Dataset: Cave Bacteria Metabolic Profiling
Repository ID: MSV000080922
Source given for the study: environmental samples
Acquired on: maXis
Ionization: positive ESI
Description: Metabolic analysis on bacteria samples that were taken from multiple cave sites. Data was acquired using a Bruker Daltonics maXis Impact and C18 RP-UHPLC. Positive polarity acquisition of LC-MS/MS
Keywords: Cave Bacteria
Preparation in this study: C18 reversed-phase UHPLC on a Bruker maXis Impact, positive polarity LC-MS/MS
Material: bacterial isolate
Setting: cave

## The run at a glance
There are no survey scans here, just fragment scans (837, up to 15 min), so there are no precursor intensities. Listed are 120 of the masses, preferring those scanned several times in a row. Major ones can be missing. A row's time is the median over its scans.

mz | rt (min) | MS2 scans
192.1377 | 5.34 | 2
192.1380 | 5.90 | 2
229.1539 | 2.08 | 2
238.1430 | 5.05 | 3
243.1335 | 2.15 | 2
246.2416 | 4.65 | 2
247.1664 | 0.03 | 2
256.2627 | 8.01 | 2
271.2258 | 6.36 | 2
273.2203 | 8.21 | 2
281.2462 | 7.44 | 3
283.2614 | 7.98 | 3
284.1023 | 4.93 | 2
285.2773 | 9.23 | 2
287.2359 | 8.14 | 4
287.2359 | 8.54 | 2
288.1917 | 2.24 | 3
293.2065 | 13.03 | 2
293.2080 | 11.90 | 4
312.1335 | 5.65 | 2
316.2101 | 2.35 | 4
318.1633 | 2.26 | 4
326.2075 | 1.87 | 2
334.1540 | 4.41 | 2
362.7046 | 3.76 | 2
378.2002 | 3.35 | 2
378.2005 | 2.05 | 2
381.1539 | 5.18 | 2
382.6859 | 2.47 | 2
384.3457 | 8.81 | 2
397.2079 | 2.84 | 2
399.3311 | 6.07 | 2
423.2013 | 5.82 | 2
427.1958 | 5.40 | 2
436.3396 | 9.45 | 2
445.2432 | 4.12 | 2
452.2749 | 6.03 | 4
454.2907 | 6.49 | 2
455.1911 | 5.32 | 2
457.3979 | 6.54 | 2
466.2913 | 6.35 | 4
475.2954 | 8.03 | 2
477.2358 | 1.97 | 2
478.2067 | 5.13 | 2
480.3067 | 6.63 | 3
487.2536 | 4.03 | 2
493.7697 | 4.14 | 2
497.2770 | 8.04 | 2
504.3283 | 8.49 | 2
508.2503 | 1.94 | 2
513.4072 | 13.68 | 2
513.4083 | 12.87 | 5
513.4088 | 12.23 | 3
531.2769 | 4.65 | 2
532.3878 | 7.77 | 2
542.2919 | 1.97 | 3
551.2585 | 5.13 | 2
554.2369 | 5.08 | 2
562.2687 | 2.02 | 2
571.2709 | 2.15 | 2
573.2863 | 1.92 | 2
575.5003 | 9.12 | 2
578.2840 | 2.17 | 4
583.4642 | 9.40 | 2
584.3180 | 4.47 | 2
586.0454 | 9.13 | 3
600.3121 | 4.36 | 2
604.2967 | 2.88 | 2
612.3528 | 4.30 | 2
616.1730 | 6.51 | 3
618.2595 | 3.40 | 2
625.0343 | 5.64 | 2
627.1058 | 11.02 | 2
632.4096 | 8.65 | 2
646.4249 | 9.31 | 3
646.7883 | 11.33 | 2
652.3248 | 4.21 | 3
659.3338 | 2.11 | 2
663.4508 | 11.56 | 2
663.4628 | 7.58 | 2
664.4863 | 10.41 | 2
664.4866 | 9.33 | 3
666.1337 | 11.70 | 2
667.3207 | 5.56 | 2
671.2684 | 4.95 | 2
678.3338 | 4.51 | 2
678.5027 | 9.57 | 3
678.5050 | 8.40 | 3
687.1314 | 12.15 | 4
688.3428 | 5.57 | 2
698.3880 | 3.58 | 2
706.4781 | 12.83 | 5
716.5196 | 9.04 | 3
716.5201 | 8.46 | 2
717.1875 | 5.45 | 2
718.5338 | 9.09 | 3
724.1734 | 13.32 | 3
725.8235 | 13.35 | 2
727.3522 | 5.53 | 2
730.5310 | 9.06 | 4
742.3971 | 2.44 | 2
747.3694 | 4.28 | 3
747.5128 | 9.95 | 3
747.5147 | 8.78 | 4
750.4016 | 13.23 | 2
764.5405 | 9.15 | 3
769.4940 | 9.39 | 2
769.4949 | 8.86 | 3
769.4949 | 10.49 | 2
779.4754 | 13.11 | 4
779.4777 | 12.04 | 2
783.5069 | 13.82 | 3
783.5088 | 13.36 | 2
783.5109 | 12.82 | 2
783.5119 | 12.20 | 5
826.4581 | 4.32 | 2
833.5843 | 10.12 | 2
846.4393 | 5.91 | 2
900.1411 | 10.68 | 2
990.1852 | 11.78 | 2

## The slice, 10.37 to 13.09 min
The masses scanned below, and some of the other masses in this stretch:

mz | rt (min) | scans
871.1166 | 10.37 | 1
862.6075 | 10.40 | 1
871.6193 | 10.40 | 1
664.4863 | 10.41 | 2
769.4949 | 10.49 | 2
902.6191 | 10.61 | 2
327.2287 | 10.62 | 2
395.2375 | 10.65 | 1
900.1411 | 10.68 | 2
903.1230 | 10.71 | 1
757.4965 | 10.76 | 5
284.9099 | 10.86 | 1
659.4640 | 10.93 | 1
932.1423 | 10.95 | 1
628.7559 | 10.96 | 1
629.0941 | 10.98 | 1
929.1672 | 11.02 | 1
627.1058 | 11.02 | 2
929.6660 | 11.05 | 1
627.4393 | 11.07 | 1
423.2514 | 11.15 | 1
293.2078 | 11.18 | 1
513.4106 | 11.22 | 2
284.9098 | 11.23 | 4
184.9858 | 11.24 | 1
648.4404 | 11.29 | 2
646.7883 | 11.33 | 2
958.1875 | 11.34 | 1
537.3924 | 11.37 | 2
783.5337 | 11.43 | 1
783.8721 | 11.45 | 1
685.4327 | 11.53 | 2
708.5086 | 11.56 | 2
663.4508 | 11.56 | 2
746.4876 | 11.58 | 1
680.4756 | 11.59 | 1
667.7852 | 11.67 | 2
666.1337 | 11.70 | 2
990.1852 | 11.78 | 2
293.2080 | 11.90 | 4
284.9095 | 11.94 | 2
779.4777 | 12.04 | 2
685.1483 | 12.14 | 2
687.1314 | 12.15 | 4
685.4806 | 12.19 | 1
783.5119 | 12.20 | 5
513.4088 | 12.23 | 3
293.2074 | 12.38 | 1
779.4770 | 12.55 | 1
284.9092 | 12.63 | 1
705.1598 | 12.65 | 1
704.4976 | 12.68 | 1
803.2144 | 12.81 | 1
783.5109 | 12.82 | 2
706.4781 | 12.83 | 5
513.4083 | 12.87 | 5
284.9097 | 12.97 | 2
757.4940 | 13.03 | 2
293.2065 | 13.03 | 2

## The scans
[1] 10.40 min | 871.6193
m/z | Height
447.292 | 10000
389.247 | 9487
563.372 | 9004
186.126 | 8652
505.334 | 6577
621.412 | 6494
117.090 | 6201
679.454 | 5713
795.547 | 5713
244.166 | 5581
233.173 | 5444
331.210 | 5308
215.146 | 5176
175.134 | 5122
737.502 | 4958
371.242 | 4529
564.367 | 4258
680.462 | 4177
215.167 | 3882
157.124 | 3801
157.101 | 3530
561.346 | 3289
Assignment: Low-mass fragments fit 157.124 C9H17O2+.

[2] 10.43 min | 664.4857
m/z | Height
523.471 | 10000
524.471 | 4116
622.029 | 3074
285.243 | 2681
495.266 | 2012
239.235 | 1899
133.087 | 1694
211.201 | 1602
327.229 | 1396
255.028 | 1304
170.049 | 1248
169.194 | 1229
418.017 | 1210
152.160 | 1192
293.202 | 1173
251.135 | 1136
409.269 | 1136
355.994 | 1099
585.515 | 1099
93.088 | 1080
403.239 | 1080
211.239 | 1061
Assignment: Probably PE 30:0, C35H70NO8P, as [M+H]+. A better scan would help confirm this. Confidence 0.72.

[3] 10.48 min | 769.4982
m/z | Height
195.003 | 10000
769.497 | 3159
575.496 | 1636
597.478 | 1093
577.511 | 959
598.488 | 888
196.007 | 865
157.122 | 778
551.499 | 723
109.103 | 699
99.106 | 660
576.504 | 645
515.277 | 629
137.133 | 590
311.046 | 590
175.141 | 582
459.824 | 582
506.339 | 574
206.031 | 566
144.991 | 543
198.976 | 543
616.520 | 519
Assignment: Ion C40H75NaO10P+, likely [M+Na]+ of C40H75O10P; structure open. Confidence 0.80. Likely class: Glycerophospholipids.

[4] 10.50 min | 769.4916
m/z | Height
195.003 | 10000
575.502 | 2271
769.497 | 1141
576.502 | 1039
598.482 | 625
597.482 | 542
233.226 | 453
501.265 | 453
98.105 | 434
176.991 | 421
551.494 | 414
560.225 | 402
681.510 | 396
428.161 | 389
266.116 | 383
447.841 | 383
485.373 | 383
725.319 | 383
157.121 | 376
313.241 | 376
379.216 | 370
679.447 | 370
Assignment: Tentative composition C40H75NaO10P+.

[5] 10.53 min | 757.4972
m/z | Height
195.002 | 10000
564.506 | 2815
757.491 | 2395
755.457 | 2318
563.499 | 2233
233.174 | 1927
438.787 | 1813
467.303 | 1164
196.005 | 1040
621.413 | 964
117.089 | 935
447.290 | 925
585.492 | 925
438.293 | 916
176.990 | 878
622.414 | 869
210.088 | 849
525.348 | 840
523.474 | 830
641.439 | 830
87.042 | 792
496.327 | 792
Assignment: Tentative composition C39H75NaO10P+.

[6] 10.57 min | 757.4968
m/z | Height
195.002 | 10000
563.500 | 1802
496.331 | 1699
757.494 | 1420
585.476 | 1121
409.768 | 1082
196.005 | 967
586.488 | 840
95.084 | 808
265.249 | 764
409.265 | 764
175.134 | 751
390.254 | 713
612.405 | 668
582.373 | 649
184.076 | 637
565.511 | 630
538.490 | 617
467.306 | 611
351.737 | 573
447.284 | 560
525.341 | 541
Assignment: Tentative composition C39H75NaO10P+. Confidence 0.58.

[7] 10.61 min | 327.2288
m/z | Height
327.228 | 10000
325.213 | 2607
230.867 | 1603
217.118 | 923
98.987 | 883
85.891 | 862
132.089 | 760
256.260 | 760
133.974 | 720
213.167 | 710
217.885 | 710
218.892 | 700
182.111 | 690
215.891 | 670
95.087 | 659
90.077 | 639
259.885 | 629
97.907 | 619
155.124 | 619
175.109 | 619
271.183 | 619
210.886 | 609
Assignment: Low-mass fragments fit 95.087 C7H11+.

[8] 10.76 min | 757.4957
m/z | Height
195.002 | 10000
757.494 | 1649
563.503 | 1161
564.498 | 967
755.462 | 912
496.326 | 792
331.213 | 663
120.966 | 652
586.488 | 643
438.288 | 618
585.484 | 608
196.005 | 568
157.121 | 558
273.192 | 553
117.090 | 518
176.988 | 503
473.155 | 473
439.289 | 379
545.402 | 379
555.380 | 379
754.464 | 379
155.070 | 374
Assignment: Ion C39H75NaO10P+, likely [M+Na]+ of C39H75O10P; structure open. Confidence 0.75.

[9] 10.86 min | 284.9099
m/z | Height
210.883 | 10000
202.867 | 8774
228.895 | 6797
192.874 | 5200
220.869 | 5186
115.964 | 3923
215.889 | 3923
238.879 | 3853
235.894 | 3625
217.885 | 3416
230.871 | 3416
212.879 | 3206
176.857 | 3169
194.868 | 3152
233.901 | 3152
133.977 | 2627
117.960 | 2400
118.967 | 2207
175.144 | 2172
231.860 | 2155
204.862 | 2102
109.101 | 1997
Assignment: Reads as inorganic or metal-containing ion. A better scan would help confirm this. Confidence 0.58.

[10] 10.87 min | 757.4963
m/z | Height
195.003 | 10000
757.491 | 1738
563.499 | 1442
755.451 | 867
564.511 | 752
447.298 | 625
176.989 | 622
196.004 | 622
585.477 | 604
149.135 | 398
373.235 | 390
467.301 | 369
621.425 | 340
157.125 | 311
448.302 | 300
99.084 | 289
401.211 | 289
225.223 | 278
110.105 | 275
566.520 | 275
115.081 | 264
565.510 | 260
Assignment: Tentative composition C39H75NaO10P+.

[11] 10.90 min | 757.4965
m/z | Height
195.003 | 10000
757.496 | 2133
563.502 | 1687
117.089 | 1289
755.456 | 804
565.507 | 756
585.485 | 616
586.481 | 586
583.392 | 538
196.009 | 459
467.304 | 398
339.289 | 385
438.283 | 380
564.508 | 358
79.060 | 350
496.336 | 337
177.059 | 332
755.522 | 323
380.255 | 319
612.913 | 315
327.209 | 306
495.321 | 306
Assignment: Assigned ions: 583.392 C29H60O9P+, 195.003 C3H9NaO6P+. Tentative composition C39H75NaO10P+.

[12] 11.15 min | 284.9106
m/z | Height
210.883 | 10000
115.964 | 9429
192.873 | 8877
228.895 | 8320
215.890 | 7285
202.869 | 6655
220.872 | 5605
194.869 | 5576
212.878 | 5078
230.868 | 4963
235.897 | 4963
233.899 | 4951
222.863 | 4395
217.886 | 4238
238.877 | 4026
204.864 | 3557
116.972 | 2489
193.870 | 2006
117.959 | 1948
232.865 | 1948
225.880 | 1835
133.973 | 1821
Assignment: Reads as inorganic or metal-containing ion. Confidence 0.80.

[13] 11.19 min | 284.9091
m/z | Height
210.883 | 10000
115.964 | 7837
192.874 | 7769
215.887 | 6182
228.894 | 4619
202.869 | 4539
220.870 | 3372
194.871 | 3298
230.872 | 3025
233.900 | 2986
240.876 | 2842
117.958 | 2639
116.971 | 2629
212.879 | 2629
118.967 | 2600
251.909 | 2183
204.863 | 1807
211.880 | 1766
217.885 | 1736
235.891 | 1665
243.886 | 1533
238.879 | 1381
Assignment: Reads as inorganic or metal-containing ion. Confidence 0.80.

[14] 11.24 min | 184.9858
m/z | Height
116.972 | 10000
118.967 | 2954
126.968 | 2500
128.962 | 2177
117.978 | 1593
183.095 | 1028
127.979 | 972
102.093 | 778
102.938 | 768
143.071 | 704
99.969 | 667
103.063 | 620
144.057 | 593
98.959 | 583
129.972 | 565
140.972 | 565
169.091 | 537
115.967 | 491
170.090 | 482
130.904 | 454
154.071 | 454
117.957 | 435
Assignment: Reads as inorganic or metal-containing ion. Confidence 0.80.

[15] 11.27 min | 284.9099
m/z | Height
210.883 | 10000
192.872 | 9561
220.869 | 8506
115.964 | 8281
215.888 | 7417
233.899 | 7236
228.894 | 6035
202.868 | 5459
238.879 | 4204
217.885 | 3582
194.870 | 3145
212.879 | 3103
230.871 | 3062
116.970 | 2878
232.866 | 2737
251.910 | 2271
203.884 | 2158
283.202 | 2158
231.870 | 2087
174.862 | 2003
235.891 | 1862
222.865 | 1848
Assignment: Reads as inorganic or metal-containing ion. Confidence 0.80.

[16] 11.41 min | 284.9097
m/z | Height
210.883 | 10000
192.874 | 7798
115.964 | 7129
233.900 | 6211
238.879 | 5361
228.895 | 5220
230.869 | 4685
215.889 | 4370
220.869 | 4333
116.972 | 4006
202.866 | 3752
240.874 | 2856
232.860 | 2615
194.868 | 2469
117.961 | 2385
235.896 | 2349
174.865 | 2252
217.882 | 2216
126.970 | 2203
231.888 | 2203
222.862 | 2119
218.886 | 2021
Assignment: Reads as inorganic or metal-containing ion. Confidence 0.80.

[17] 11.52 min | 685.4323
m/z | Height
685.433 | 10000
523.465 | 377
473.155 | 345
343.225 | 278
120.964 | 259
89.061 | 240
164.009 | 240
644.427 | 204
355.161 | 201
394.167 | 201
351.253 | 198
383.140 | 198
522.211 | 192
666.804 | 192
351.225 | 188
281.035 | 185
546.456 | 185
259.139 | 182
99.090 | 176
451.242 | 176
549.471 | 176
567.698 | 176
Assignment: Tentative composition C42H63NaO4P+. This ion alone may not settle the call.

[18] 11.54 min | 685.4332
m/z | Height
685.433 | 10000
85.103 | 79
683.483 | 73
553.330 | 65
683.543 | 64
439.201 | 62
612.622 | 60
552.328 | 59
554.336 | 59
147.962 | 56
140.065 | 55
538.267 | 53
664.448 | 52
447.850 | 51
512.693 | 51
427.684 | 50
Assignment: Tentative composition C42H63NaO4P+. This ion alone may not settle the call.

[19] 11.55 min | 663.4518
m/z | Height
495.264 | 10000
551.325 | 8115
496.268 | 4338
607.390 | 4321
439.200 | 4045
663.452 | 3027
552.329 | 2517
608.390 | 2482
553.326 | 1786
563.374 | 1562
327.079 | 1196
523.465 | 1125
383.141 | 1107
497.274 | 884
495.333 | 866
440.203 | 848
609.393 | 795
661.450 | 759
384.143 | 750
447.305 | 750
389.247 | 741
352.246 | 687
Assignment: Likely Tris(2,4-di-tert-butylphenyl)phosphate, CC(C)(C)c1ccc(OP(=O)(Oc2ccc(C(C)(C)C)cc2C(C)(C)C)Oc2ccc(C(C)(C)C)cc2C(C)(C)C)c(C(C)(C)C)c1 (C42H63O4P, [M+H]+). Confidence 0.81. Likely class: Organic phosphoric acids and derivatives.
Candidates for C42H63O4P [M+H]+, with the chance of each:
- Tris(2,4-di-tert-butylphenyl)phosphate, CC(C)(C)c1ccc(OP(=O)(Oc2ccc(C(C)(C)C)cc2C(C)(C)C)Oc2ccc(C(C)(C)C)cc2C(C)(C)C)c(C(C)(C)C)c1: 81%
- other: 19%

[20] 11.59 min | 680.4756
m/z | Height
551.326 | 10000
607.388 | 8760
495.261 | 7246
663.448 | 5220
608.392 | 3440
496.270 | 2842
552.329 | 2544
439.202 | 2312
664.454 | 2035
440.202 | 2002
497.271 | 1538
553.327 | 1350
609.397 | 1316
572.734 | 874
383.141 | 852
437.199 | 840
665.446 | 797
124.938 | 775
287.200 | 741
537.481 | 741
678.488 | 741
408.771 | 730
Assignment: Comes out with scan 19, and together they fit one molecule, C42H63O4P, as [M+H]+ there and [M+NH4]+ here. So this ion is probably C42H67NO4P+.

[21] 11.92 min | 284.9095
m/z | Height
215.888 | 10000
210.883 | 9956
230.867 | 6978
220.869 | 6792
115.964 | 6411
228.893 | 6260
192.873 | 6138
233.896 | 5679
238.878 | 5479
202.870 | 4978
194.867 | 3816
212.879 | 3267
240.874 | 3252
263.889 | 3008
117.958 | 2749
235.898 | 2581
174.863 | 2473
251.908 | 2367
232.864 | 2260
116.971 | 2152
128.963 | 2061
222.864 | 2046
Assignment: Reads as inorganic or metal-containing ion. Confidence 0.80.

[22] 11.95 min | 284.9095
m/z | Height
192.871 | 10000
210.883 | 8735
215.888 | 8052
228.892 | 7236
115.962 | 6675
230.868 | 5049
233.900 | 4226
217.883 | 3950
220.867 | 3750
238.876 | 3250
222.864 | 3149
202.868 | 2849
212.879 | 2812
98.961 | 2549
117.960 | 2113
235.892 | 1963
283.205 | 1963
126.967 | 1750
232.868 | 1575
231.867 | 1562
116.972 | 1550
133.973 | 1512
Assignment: Reads as inorganic or metal-containing ion. A better scan would help confirm this. Confidence 0.78.

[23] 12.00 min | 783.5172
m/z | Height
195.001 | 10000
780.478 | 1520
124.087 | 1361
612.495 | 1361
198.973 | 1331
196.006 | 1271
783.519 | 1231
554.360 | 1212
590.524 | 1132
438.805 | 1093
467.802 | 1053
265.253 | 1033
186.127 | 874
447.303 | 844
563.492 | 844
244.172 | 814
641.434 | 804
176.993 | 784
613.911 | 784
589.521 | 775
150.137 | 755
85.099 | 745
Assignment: Ion C41H77NaO10P+, likely [M+Na]+ of C41H77O10P; structure open. Confidence 0.75. Likely class: Glycerophospholipids.

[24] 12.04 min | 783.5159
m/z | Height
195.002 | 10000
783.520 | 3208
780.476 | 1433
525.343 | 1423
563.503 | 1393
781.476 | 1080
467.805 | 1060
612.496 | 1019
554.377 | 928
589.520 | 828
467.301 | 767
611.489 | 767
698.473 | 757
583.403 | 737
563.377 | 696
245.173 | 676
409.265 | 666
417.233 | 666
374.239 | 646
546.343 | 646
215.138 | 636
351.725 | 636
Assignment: Tentative composition C41H77NaO10P+.

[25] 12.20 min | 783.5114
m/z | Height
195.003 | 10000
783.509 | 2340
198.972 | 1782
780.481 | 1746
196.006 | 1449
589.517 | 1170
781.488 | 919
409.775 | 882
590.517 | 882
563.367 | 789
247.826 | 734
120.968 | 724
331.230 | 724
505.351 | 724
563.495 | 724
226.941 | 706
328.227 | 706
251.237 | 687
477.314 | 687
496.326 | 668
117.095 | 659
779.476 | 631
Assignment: Ion C41H77NaO10P+, likely [M+Na]+ of C41H77O10P; structure open. Confidence 0.75. Likely class: Glycerophospholipids.

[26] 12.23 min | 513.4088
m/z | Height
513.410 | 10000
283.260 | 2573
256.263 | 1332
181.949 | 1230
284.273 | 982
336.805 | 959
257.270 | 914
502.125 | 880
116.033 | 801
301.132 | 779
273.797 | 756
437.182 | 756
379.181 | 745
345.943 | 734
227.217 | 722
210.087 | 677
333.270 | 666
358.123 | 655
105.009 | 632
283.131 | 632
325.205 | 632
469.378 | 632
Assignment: Low-mass fragments fit 116.033 C4H6NO3+.

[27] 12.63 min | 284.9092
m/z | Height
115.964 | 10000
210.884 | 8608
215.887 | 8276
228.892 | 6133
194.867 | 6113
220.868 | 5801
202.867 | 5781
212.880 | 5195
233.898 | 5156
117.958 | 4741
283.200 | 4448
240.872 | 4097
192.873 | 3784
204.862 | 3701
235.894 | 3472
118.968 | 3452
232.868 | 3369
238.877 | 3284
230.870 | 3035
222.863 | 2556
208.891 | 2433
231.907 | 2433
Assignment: Reads as inorganic or metal-containing ion. Confidence 0.80.

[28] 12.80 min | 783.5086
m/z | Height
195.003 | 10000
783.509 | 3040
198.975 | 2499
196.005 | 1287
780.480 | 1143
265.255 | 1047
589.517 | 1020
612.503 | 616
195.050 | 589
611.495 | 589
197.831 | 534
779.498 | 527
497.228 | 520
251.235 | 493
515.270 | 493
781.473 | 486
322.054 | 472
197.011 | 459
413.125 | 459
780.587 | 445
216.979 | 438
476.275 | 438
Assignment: Ion C41H77NaO10P+, likely [M+Na]+ of C41H77O10P; structure open. Confidence 0.75. Likely class: Glycerophospholipids.

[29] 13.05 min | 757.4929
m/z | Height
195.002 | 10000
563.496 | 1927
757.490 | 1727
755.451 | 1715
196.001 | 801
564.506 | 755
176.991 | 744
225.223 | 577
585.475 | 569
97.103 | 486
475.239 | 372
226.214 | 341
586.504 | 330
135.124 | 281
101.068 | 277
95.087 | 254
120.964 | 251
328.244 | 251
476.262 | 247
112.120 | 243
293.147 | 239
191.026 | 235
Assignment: Tentative composition C39H75NaO10P+. Confidence 0.58.

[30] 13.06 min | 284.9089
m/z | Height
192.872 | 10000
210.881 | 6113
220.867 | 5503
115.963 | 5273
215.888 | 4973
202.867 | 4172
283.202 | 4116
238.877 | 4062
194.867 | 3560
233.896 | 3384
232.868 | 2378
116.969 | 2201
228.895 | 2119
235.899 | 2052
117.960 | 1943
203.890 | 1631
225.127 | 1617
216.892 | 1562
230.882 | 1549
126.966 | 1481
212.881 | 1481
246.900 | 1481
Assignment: Reads as inorganic or metal-containing ion. A better scan would help confirm this. Confidence 0.65.

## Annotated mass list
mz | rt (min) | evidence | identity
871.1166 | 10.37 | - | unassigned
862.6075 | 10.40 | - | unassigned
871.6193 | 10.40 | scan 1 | unassigned
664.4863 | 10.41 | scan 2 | likely PE 30:0, C35H70NO8P [M+H]+
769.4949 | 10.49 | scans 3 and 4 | probably C40H75O10P [M+Na]+
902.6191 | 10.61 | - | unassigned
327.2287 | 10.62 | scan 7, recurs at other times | unassigned (perhaps background, or a peak's tail)
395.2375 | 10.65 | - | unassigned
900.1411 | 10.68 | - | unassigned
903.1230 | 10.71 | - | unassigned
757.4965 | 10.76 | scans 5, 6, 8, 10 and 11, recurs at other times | probably C39H75O10P [M+Na]+ (perhaps background, or a peak's tail)
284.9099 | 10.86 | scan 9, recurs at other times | probably an inorganic or metal-containing ion (perhaps background, or a peak's tail)
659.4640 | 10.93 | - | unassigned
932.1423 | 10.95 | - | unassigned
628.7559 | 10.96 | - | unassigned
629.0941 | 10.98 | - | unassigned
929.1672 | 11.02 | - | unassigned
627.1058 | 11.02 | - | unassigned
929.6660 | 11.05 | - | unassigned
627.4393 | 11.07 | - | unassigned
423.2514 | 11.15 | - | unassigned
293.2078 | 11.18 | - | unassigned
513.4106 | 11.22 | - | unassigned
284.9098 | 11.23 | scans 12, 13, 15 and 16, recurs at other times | probably an inorganic or metal-containing ion (perhaps background, or a peak's tail)
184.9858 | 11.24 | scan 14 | probably an inorganic or metal-containing ion
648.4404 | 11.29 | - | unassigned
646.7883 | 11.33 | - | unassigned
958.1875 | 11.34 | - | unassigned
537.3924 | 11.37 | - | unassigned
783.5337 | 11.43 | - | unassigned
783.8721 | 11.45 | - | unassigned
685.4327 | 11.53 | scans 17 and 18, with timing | probably [M+Na]+ of the molecule that gives 663.4508 (likely Tris(2,4-di-tert-butylphenyl)phosphate), usually a lab contaminant
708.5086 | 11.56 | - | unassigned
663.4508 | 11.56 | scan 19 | likely Tris(2,4-di-tert-butylphenyl)phosphate, C42H63O4P [M+H]+, usually a lab contaminant
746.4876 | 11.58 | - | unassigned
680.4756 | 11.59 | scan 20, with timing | probably [M+NH4]+ of the molecule that gives 663.4508 (likely Tris(2,4-di-tert-butylphenyl)phosphate), usually a lab contaminant
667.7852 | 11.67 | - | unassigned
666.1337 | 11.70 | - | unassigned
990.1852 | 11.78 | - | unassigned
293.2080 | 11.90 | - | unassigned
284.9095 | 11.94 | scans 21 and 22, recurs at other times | probably an inorganic or metal-containing ion (perhaps background, or a peak's tail)
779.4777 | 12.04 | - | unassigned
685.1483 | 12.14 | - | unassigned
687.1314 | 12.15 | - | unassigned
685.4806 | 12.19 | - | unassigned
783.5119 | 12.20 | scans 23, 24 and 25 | probably C41H77O10P [M+Na]+
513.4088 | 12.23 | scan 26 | unassigned
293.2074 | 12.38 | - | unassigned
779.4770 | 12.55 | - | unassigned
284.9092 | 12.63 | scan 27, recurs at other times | probably an inorganic or metal-containing ion (perhaps background, or a peak's tail)
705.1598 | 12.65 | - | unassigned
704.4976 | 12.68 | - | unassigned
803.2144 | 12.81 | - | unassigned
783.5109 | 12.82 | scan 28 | probably C41H77O10P [M+Na]+
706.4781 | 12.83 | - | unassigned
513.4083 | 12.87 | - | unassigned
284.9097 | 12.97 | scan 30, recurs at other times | probably an inorganic or metal-containing ion (perhaps background, or a peak's tail)
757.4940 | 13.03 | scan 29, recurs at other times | tentatively C39H75NaO10P+ (perhaps background, or a peak's tail)
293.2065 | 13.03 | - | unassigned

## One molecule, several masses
- At 11.56 min, 3 masses probably come from one molecule, likely Tris(2,4-di-tert-butylphenyl)phosphate (C42H63O4P), usually a lab contaminant: 663.4508 [M+H]+, 685.4327 [M+Na]+ and 680.4756 [M+NH4]+.